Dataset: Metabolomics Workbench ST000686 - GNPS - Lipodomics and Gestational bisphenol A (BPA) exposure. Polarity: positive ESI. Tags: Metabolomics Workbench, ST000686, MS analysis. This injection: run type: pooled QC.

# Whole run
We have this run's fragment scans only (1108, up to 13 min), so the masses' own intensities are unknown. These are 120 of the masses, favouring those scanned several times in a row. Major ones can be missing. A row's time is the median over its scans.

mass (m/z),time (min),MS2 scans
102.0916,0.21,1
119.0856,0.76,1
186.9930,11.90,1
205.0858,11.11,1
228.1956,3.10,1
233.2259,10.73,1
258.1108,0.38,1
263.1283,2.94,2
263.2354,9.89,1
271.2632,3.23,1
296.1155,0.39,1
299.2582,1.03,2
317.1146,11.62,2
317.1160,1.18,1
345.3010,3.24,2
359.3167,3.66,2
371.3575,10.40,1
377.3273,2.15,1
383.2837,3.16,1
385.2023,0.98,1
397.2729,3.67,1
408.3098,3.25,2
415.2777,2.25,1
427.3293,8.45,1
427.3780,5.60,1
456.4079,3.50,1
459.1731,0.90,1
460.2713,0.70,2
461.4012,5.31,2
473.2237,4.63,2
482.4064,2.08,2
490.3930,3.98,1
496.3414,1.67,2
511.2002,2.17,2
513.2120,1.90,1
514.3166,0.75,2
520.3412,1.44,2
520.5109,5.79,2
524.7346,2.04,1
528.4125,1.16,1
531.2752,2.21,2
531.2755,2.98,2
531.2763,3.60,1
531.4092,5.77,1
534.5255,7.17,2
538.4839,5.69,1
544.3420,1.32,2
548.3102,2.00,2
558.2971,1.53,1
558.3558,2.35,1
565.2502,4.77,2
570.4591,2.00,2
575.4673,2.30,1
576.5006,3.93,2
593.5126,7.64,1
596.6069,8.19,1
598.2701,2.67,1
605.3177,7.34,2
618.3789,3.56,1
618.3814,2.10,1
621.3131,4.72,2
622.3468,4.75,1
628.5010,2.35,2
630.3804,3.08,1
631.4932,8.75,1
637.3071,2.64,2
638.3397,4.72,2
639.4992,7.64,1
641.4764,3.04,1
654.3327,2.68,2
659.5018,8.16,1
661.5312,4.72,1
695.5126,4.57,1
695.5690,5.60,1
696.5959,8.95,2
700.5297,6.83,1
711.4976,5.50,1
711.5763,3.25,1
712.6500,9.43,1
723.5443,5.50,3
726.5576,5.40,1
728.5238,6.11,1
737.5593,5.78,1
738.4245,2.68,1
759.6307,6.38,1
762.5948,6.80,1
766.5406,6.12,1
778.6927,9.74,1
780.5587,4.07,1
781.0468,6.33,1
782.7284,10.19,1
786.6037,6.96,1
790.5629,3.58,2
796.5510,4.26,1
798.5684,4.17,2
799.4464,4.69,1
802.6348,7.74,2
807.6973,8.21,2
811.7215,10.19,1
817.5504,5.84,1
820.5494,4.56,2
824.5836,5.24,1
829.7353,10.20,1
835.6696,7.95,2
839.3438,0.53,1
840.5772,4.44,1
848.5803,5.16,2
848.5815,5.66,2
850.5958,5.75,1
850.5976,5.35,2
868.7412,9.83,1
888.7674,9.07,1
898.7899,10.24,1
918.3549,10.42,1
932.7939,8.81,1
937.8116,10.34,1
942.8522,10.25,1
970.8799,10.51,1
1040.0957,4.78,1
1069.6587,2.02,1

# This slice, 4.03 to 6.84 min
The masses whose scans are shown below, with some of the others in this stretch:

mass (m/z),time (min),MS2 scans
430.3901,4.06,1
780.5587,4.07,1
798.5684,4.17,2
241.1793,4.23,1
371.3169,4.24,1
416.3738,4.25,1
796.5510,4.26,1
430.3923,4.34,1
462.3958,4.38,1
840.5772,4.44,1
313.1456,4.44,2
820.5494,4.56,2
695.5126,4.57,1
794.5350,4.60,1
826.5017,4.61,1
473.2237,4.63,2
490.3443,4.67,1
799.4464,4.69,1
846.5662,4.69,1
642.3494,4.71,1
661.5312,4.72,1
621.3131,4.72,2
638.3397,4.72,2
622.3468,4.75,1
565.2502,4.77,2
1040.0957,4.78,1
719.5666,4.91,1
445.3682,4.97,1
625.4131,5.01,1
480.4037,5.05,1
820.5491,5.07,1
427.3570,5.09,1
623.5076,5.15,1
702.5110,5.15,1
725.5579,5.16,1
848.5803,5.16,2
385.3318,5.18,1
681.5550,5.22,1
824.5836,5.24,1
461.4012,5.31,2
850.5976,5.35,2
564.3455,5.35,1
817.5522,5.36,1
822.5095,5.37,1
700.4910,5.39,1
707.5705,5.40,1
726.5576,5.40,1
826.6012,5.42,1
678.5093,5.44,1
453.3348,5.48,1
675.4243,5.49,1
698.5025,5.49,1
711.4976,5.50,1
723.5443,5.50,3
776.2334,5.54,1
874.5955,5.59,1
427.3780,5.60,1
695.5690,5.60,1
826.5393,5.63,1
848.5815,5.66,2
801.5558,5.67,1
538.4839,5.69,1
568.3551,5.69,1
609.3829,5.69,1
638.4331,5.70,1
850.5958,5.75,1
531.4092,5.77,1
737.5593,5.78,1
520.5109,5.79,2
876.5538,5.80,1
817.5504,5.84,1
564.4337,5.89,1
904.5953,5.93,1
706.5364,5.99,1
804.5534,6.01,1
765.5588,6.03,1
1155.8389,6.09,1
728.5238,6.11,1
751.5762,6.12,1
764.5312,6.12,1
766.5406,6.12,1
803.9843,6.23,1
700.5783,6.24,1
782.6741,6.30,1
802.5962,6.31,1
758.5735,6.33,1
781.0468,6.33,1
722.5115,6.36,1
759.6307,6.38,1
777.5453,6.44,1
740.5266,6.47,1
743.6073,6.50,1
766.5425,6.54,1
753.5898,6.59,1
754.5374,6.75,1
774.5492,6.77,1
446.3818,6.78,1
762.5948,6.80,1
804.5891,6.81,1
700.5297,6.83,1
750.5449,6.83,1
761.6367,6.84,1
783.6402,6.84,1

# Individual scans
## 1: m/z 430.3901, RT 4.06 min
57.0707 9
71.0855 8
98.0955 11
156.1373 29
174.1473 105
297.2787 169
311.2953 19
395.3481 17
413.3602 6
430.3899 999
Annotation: Ion formula C25H52NO4+; adduct and structure open. Likely class: Fatty Acyls.
Assigned peaks:
57.0707 C4H9+
71.0855 C5H11+
98.0955 C6H12N+
156.1373 C9H18NO+
174.1473 C9H20NO2+
297.2787 C19H37O2+ loss of C6H15NO2
311.2953 C20H39O2+ loss of C5H13NO2
430.3899 C25H52NO4+ precursor

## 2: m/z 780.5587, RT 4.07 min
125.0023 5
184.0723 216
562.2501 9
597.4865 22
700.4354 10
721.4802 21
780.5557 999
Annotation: Ion C44H79NO8P+, likely [M+H]+ of C44H78NO8P; structure open. Likely class: Glycerophospholipids.
Assigned peaks:
184.0723 C5H15NO4P+
721.4802 C41H70O8P+ loss of C3H9N
780.5557 C44H79NO8P+ precursor

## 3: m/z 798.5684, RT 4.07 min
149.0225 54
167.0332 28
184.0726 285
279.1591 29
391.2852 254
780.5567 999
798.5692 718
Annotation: Ion C44H81NO9P+, likely [M+H]+ of C44H80NO9P; structure open.
Assigned peaks:
149.0225 C8H5O3+
184.0726 C5H15NO4P+
391.2852 C24H39O4+
780.5567 C44H79NO8P+ loss of H2O
798.5692 C44H81NO9P+ precursor

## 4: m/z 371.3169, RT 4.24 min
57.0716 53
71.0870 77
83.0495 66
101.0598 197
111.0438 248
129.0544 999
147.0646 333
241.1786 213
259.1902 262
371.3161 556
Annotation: Ion C22H43O4+, likely [M+H]+ of C22H42O4; structure open.
Assigned peaks:
83.0495 C5H7O+
101.0598 C5H9O2+
111.0438 C6H7O2+
129.0544 C6H9O3+
147.0646 C6H11O4+
241.1786 C14H25O3+ loss of C8H18O
259.1902 C14H27O4+ loss of C8H16
371.3161 C22H43O4+ precursor

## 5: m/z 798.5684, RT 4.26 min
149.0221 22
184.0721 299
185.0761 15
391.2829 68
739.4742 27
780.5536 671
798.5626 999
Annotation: Ion C44H81NO9P+, likely [M+H]+ of C44H80NO9P; structure open.
Assigned peaks:
184.0721 C5H15NO4P+
391.2829 C24H39O4+
780.5536 C44H79NO8P+ loss of H2O
798.5626 C44H81NO9P+ precursor

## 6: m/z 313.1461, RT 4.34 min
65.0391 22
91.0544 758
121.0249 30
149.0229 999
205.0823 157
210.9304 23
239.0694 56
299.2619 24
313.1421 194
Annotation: Benzyl butyl phthalate, CCCCOC(=O)c1ccccc1C(=O)OCc1ccccc1 or a close isomer (C19H20O4, [M+H]+). Likely class: Benzene and substituted derivatives.
Assigned peaks:
91.0544 C7H7+
149.0229 C8H5O3+ loss of C11H16O
239.0694 C15H11O3+ loss of C4H10O
313.1421 C19H21O4+ precursor
Possible structures for C19H20O4 [M+H]+ (probability):
Benzyl butyl phthalate, CCCCOC(=O)c1ccccc1C(=O)OCc1ccccc1, p=0.42
something else, p=0.58

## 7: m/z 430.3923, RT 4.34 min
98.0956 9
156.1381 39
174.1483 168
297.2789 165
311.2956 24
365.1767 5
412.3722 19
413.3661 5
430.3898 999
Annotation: Ion C25H52NO4+, likely [M+H]+ of C25H51NO4; structure open.
Assigned peaks:
98.0956 C6H12N+
156.1381 C9H18NO+
174.1483 C9H20NO2+
297.2789 C19H37O2+ loss of C6H15NO2
311.2956 C20H39O2+ loss of C5H13NO2
430.3898 C25H52NO4+ precursor
Possible structures for C25H51NO4 [M+H]+ (probability):
CCCCCCCCCCCCCCCC(=O)OC(C)CN(CC(C)O)CC(C)O (in silico), p=0.17
something else, p=0.83

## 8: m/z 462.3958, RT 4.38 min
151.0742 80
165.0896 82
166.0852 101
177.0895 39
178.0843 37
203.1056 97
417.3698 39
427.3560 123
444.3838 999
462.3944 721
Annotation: Tentative composition C29H52NO3+.
Assigned peaks:
151.0742 C9H11O2+
165.0896 C10H13O2+
166.0852 C9H12NO2+
203.1056 C13H15O2+
427.3560 C29H47O2+ loss of H2O + NH3
444.3838 C29H50NO2+ loss of H2O
462.3944 C29H52NO3+ precursor

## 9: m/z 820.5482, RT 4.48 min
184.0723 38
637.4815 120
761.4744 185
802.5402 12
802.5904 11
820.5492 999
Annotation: Ion C44H80NNaO9P+, likely [M+Na]+ of C44H80NO9P; structure open. Likely class: Glycerophospholipids.
Assigned peaks:
761.4744 C41H71NaO9P+ loss of C3H9N
820.5492 C44H80NNaO9P+ precursor

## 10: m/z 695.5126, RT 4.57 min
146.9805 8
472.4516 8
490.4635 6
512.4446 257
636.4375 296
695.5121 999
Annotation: Ion C37H73N2NaO6P+, likely [M+Na]+ of C37H73N2O6P; structure open.
Assigned peaks:
636.4375 C34H64NNaO6P+ loss of C3H9N
695.5121 C37H73N2NaO6P+ precursor

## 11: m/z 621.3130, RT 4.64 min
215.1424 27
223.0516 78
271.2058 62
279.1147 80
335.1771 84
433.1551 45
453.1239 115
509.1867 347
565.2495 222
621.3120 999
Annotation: Ion C33H51O7P2+, likely [M+H]+ of C33H50O7P2; structure open.
Assigned peaks:
215.1424 C15H19O+
223.0516 C11H12O3P+
271.2058 C19H27O+
433.1551 C19H31O7P2+ loss of C14H20
453.1239 C21H27O7P2+ loss of C12H24
509.1867 C25H35O7P2+ loss of C8H16
565.2495 C29H43O7P2+ loss of C4H8
621.3120 C33H51O7P2+ precursor

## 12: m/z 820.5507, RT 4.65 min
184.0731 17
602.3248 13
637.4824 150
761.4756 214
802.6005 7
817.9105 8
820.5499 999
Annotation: Ion C44H80NNaO9P+, likely [M+Na]+ of C44H80NO9P; structure open. Likely class: Glycerophospholipids.
Assigned peaks:
761.4756 C41H71NaO9P+ loss of C3H9N
820.5499 C44H80NNaO9P+ precursor

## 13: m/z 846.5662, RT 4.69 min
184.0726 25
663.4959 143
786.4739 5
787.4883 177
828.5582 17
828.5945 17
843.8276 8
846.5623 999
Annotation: [M+Na]+ of PC 38:5;O, C46H82NO9P.
Assigned peaks:
787.4883 C43H73NaO9P+ loss of C3H9N
846.5623 C46H82NNaO9P+ precursor

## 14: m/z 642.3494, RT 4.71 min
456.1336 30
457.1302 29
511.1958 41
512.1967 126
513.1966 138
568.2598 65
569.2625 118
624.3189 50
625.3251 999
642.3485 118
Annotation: Candidate ion formulas, none certain: C36H47F3N3O4+, score 0.10. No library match.

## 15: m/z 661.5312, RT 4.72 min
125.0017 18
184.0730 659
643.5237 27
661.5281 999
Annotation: [M+H]+ of SM 31:1;O2, C36H73N2O6P (rule-based lipid annotation).
Assigned peaks:
184.0730 C5H15NO4P+
661.5281 C36H74N2O6P+ precursor

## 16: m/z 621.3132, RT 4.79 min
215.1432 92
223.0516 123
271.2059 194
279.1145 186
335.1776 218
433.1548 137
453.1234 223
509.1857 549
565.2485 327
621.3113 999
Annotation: Ion C33H51O7P2+, likely [M+H]+ of C33H50O7P2; structure open.
Assigned peaks:
215.1432 C15H19O+
223.0516 C11H12O3P+
271.2059 C19H27O+
433.1548 C19H31O7P2+ loss of C14H20
453.1234 C21H27O7P2+ loss of C12H24
509.1857 C25H35O7P2+ loss of C8H16
565.2485 C29H43O7P2+ loss of C4H8
621.3113 C33H51O7P2+ precursor

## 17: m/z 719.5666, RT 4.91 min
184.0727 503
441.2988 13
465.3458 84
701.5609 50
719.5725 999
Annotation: Ion C39H80N2O7P+, likely [M+H]+ of C39H79N2O7P; structure open.
Assigned peaks:
184.0727 C5H15NO4P+
465.3458 C23H50N2O5P+
701.5609 C39H78N2O6P+ loss of H2O
719.5725 C39H80N2O7P+ precursor

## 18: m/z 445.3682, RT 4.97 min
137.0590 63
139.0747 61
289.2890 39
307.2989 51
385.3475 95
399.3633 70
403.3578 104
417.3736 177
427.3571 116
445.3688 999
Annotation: Ion formula C29H49O3+; adduct and structure open.
Assigned peaks:
137.0590 C8H9O2+
139.0747 C8H11O2+
289.2890 C21H37+ loss of C8H12O3
307.2989 C21H39O+ loss of C8H10O2
385.3475 C27H45O+ loss of C2H4O2
399.3633 C28H47O+ loss of CH2O2
403.3578 C27H47O2+ loss of C2H2O
417.3736 C28H49O2+ loss of CO
427.3571 C29H47O2+ loss of H2O
445.3688 C29H49O3+ precursor

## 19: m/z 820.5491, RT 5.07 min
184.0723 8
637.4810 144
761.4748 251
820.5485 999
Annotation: Ion C44H80NNaO9P+, likely [M+Na]+ of C44H80NO9P; structure open. Likely class: Glycerophospholipids.
Assigned peaks:
761.4748 C41H71NaO9P+ loss of C3H9N
820.5485 C44H80NNaO9P+ precursor

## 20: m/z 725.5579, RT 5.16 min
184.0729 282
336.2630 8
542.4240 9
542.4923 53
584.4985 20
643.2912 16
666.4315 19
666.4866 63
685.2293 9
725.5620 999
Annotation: [M+H]+ of SM 36:4;O2, C41H77N2O6P.
Assigned peaks:
184.0729 C5H15NO4P+
542.4923 C36H64NO2+ loss of C5H14NO4P
666.4866 C38H69NO6P+ loss of C3H9N
725.5620 C41H78N2O6P+ precursor

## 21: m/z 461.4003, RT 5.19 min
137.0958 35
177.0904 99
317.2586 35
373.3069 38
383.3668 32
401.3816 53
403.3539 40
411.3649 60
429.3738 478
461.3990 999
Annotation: Ion C30H53O3+, likely [M+H]+ of C30H52O3; structure open.
Assigned peaks:
137.0958 C9H13O+
177.0904 C11H13O2+
373.3069 C25H41O2+ loss of C5H12O
383.3668 C28H47+ loss of C2H6O3
403.3539 C27H47O2+ loss of C3H6O
429.3738 C29H49O2+ loss of CH4O
461.3990 C30H53O3+ precursor
Possible structures for C30H52O3 [M+H]+ (probability):
COC12OC(C)(CCCC(C)CCCC(C)CCCC(C)C)CCC1=C(C)C(=O)C(C)=C2C, p=0.23
COCc1c(C)c(C)c(O)c2c1OC(C)(CCCC(C)CCCC(C)CCCC(C)C)CC2, p=0.11
COCc1c(C)c2c(c(C)c1O)CCC(C)(CCCC(C)CCCC(C)CCCC(C)C)O2, p=0.06
COC1Cc2c(C)c(O)c(C)c(C)c2OC1(C)CCCC(C)CCCC(C)CCCC(C)C, p=0.06
COC(C)(CCCC(C)CCCC(C)CCCC(C)C)CCC1=C(C)C(=O)C(C)=C(C)C1=O, p=0.06
something else, p=0.48

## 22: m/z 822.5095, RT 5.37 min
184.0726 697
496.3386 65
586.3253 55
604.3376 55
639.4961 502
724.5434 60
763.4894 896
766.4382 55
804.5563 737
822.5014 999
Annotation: Fragments are those of a phosphatidylcholine. Mass fits PC 40:12, C48H72NO8P, as [M+H]+.
Assigned peaks:
184.0726 C5H15NO4P+
586.3253 C33H49NO6P+
604.3376 C33H51NO7P+
639.4961 C41H67O5+ loss of C7H6NO3P
763.4894 C46H70NO6P+•
766.4382 C44H65NO8P+ loss of C4H8
822.5014 C48H73NO8P+ precursor

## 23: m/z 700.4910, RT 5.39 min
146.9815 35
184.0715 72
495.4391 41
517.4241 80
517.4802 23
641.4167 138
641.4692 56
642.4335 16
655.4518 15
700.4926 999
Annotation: Tentative: PC 28:0 (C36H72NO8P, [M+Na]+). Sum composition; the individual chains are not resolved.
Assigned peaks:
146.9815 C2H5NaO4P+
641.4167 C33H63NaO8P+ loss of C3H9N
700.4926 C36H72NNaO8P+ precursor

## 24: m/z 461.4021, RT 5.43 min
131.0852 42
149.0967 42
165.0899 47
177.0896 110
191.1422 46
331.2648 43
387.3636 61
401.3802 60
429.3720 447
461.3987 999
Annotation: Ion C30H53O3+, likely [M+H]+ of C30H52O3; structure open.
Assigned peaks:
131.0852 C10H11+
149.0967 C10H13O+
165.0899 C10H13O2+
177.0896 C11H13O2+
191.1422 C13H19O+
331.2648 C22H35O2+ loss of C8H18O
387.3636 C27H47O+ loss of C3H6O2
429.3720 C29H49O2+ loss of CH4O
461.3987 C30H53O3+ precursor
Possible structures for C30H52O3 [M+H]+ (probability):
COC12OC(C)(CCCC(C)CCCC(C)CCCC(C)C)CCC1=C(C)C(=O)C(C)=C2C, p=0.23
COCc1c(C)c(C)c(O)c2c1OC(C)(CCCC(C)CCCC(C)CCCC(C)C)CC2, p=0.11
COCc1c(C)c2c(c(C)c1O)CCC(C)(CCCC(C)CCCC(C)CCCC(C)C)O2, p=0.06
COC1Cc2c(C)c(O)c(C)c(C)c2OC1(C)CCCC(C)CCCC(C)CCCC(C)C, p=0.06
COC(C)(CCCC(C)CCCC(C)CCCC(C)C)CCC1=C(C)C(=O)C(C)=C(C)C1=O, p=0.06
something else, p=0.48

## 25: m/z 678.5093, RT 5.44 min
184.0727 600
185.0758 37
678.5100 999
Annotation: Comes out with scan 23, and together they fit one molecule, C36H72NO8P, as [M+Na]+ there and [M+H]+ here. So this ion is probably C36H73NO8P+.
Assigned peaks:
184.0727 C5H15NO4P+
678.5100 C36H73NO8P+ precursor

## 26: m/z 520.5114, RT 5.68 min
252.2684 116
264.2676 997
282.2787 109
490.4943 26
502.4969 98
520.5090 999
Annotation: Ion formula C34H66NO2+; adduct and structure open.
Assigned peaks:
252.2684 C17H34N+
264.2676 C18H34N+
282.2787 C18H36NO+
502.4969 C34H64NO+ loss of H2O
520.5090 C34H66NO2+ precursor

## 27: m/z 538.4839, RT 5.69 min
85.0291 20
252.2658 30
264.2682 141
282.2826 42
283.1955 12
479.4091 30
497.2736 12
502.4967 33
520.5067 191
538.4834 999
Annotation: Neutral losses: C3H9N to 479.4091. Low-mass fragments fit 85.0291 C4H5O2+. No confident formula. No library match.

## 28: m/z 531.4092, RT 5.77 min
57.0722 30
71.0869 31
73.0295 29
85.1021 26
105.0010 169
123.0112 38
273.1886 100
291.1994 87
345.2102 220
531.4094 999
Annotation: Ion C30H59O5S+, likely [M+H]+ of C30H58O5S; structure open.
Assigned peaks:
85.1021 C6H13+
105.0010 C3H5O2S+
123.0112 C3H7O3S+
273.1886 C15H29O2S+
291.1994 C15H31O3S+
345.2102 C18H33O4S+ loss of C12H26O
531.4094 C30H59O5S+ precursor
Possible structures for C30H58O5S [M+H]+ (probability):
CCCCCCCCCCCCOC(=O)CCSCCC(=O)OCCCCCCCCCCCCO (in silico), p=0.14
Didodecyl 3,3'-sulphinylbispropionate, CCCCCCCCCCCCOC(=O)CC[S+]([O-])CCC(=O)OCCCCCCCCCCCC, p=0.13
CCCCCCCCCCCCOC(=O)CCSCCC(=O)OCCCCCCC(O)CCCCC, p=0.08
something else, p=0.65

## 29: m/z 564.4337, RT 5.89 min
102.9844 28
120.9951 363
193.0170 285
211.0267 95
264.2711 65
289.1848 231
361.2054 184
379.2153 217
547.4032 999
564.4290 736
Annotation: Ion formula C30H62NO6S+; adduct and structure open.
Assigned peaks:
120.9951 C3H5O3S+
193.0170 C6H9O5S+
211.0267 C6H11O6S+
289.1848 C18H27NS+•
379.2153 C18H35O6S+ loss of C12H27N
547.4032 C30H59O6S+ loss of NH3
564.4290 C30H62NO6S+ precursor

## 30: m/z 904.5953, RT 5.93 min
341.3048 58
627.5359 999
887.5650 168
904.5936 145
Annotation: Ion formula C47H87NO13P+; adduct and structure open.
Assigned peaks:
341.3048 C21H41O3+
887.5650 C47H84O13P+ loss of NH3
904.5936 C47H87NO13P+ precursor

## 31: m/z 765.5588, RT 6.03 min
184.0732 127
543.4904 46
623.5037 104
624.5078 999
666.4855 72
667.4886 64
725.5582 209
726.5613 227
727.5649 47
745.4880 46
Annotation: A weak lead: SM 38:6;O3, C43H77N2O7P, [M+H]+.
Assigned peaks:
184.0732 C5H15NO4P+
624.5078 C37H71NO4P+ loss of C6H7NO3
666.4855 C38H69NO6P+ loss of C5H9NO

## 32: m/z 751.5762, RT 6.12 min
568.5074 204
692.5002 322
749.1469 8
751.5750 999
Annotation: Ion formula C41H81N2NaO6P+; adduct and structure open.
Assigned peaks:
692.5002 C38H72NNaO6P+ loss of C3H9N
751.5750 C41H81N2NaO6P+ precursor

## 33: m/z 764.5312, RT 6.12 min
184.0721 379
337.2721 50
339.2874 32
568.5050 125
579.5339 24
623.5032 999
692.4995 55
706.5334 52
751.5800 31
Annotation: Ion C43H75NO8P+, likely [M+H]+ of C43H74NO8P; structure open.
Assigned peaks:
184.0721 C5H15NO4P+
337.2721 C21H37O3+
623.5032 C41H67O4+ loss of C2H8NO4P
692.4995 C40H71NO6P+ loss of C3H4O2

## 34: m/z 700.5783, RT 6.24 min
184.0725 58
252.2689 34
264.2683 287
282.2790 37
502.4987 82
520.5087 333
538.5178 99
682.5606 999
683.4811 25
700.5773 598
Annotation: C40H77NO8, [M+H]+: HexCer 18:1;O2/16:0 or an isomer (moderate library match).
Assigned peaks:
252.2689 C17H34N+
264.2683 C18H34N+
282.2790 C18H36NO+
502.4987 C34H64NO+ loss of C6H14O7
520.5087 C34H66NO2+ loss of C6H12O6
682.5606 C40H76NO7+ loss of H2O
700.5773 C40H78NO8+ precursor

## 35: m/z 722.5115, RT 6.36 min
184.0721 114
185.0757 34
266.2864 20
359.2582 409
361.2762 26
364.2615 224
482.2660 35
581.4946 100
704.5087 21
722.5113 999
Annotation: Ion formula C41H73NO7P+; adduct and structure open.
Assigned peaks:
184.0721 C5H15NO4P+
359.2582 C23H35O3+
482.2660 C25H41NO6P+
581.4946 C39H65O3+ loss of C2H8NO4P
722.5113 C41H73NO7P+ precursor

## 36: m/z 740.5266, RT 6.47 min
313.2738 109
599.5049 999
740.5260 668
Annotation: Lipid: PE 36:4 (C41H74NO8P, [M+H]+).
Assigned peaks:
313.2738 C19H37O3+
599.5049 C39H67O4+ loss of C2H8NO4P
740.5260 C41H75NO8P+ precursor

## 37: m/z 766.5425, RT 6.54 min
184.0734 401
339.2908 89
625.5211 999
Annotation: Ion formula C43H77NO8P+; adduct and structure open.
Assigned peaks:
184.0734 C5H15NO4P+
625.5211 C41H69O4+ loss of C2H8NO4P

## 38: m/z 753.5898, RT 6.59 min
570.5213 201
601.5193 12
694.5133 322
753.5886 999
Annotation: [M+Na]+ of SM 36:1;O2, C41H83N2O6P.
Assigned peaks:
694.5133 C38H74NNaO6P+ loss of C3H9N
753.5886 C41H83N2NaO6P+ precursor

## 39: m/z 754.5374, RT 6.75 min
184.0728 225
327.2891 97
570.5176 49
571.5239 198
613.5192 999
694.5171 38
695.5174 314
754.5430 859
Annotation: Precursor ion composition C42H77NO8P+; no structure assigned.
Assigned peaks:
184.0728 C5H15NO4P+
327.2891 C20H39O3+
613.5192 C40H69O4+ loss of C2H8NO4P
754.5430 C42H77NO8P+ precursor

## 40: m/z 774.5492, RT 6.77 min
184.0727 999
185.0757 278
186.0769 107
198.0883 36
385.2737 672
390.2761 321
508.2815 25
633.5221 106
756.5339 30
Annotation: Ion formula C45H77NO7P+; adduct and structure open.
Assigned peaks:
184.0727 C5H15NO4P+
385.2737 C25H37O3+
633.5221 C43H69O3+ loss of C2H8NO4P

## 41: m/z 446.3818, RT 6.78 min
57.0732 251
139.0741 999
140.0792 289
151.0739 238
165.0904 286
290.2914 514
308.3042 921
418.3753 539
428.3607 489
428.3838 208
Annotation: No confident formula. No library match.

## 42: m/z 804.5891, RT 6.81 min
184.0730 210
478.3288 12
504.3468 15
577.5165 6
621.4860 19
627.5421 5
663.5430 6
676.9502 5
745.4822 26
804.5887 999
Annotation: The ion is best explained as C47H83NO7P+.
Assigned peaks:
184.0730 C5H15NO4P+
478.3288 C24H49NO6P+
504.3468 C26H51NO6P+
804.5887 C47H83NO7P+ precursor

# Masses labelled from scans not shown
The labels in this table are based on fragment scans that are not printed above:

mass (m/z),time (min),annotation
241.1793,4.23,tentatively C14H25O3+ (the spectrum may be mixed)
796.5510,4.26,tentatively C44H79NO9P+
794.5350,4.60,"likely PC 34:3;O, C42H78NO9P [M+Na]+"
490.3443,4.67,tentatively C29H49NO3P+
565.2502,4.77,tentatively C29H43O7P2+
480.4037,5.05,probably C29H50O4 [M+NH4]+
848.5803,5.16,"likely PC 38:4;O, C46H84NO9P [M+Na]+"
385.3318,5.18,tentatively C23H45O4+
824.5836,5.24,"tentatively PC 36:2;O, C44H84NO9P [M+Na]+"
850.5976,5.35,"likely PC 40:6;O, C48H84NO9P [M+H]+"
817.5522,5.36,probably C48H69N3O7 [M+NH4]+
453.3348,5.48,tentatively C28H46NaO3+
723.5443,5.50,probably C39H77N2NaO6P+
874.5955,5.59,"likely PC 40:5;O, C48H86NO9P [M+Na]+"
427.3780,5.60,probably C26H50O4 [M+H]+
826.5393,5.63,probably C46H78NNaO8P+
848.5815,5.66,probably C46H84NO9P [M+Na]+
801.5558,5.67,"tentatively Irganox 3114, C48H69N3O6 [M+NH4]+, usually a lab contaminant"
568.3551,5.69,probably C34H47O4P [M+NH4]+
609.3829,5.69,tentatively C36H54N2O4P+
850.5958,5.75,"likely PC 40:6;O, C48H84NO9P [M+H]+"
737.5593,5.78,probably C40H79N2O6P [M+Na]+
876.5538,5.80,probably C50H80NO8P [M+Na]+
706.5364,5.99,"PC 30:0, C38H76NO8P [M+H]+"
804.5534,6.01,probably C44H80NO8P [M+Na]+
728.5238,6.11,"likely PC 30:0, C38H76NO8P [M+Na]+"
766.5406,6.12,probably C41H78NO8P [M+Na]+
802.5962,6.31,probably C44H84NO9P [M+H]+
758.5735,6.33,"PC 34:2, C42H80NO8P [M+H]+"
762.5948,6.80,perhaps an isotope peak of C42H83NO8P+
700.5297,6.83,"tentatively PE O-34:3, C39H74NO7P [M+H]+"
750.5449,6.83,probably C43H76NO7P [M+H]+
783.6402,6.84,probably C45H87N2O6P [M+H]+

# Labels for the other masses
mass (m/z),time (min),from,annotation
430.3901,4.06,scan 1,C25H52NO4+
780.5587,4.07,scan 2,probably C44H78NO8P [M+H]+
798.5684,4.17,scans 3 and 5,probably C44H80NO9P [M+H]+
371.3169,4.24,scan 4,probably C22H42O4 [M+H]+
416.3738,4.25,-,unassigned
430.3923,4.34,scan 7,probably C25H51NO4 [M+H]+
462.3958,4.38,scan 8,tentatively C29H52NO3+
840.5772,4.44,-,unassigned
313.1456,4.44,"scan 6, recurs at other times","Benzyl butyl phthalate or an isomer, C19H20O4 [M+H]+, usually a lab contaminant (perhaps background, or a peak's tail)"
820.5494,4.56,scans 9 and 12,probably C44H80NO9P [M+Na]+
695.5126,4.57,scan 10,probably C37H73N2O6P [M+Na]+
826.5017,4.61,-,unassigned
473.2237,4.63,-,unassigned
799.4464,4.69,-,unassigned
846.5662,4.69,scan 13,"PC 38:5;O, C46H82NO9P [M+Na]+"
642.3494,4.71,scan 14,unassigned
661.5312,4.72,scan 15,"SM 31:1;O2, C36H73N2O6P [M+H]+"
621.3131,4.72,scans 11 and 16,probably C33H50O7P2 [M+H]+
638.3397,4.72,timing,probably [M+NH4]+ of the molecule that gives 621.3131 (C33H50O7P2)
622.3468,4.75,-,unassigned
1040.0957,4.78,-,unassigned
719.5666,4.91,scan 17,probably C39H79N2O7P [M+H]+
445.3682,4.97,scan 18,C29H49O3+
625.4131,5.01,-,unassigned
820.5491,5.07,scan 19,probably C44H80NO9P [M+Na]+
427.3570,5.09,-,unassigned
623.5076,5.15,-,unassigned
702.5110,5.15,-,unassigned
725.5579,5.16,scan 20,"SM 36:4;O2, C41H77N2O6P [M+H]+"
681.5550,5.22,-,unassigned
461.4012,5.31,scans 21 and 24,probably C30H52O3 [M+H]+
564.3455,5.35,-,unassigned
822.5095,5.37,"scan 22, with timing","PC 40:12, C48H72NO8P [M+H]+, though it may just be [M+Na]+ of the molecule that gives 817.5522 (C48H69N3O7)"
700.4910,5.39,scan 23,"tentatively PC 28:0 or an isomer, C36H72NO8P [M+Na]+"
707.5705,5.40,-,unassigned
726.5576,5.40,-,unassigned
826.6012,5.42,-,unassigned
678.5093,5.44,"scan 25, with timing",probably [M+H]+ of the molecule that gives 700.4910 (tentatively PC 28:0 or an isomer)
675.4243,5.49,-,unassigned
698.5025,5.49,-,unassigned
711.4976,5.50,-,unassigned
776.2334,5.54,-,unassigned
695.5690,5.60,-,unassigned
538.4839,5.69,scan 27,unassigned
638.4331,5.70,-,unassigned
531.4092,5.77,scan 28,probably C30H58O5S [M+H]+
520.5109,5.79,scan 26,C34H66NO2+
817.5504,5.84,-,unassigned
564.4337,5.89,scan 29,C30H62NO6S+
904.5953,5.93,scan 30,C47H87NO13P+
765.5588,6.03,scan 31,"tentatively SM 38:6;O3, C43H77N2O7P [M+H]+"
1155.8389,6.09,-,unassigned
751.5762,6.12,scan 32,C41H81N2NaO6P+
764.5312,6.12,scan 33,probably C43H74NO8P [M+H]+
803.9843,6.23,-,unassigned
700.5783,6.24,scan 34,"tentatively HexCer 18:1;O2/16:0 or an isomer, C40H77NO8 [M+H]+"
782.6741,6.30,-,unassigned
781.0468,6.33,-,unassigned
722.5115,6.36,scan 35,C41H73NO7P+
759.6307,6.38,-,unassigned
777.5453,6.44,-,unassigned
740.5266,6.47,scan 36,"PE 36:4, C41H74NO8P [M+H]+"
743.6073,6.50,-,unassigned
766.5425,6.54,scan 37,C43H77NO8P+
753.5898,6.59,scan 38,"SM 36:1;O2, C41H83N2O6P [M+Na]+"
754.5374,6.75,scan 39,C42H77NO8P+
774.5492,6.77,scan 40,C45H77NO7P+
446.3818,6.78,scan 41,unassigned
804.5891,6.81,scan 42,C47H83NO7P+
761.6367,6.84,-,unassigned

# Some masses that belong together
- At 4.72 min, 2 masses probably come from one molecule, C33H50O7P2: 621.3131 [M+H]+ and 638.3397 [M+NH4]+.
- At 5.39 min, 2 masses probably come from one molecule, tentatively PC 28:0 or an isomer (C36H72NO8P): 700.4910 [M+Na]+ and 678.5093 [M+H]+.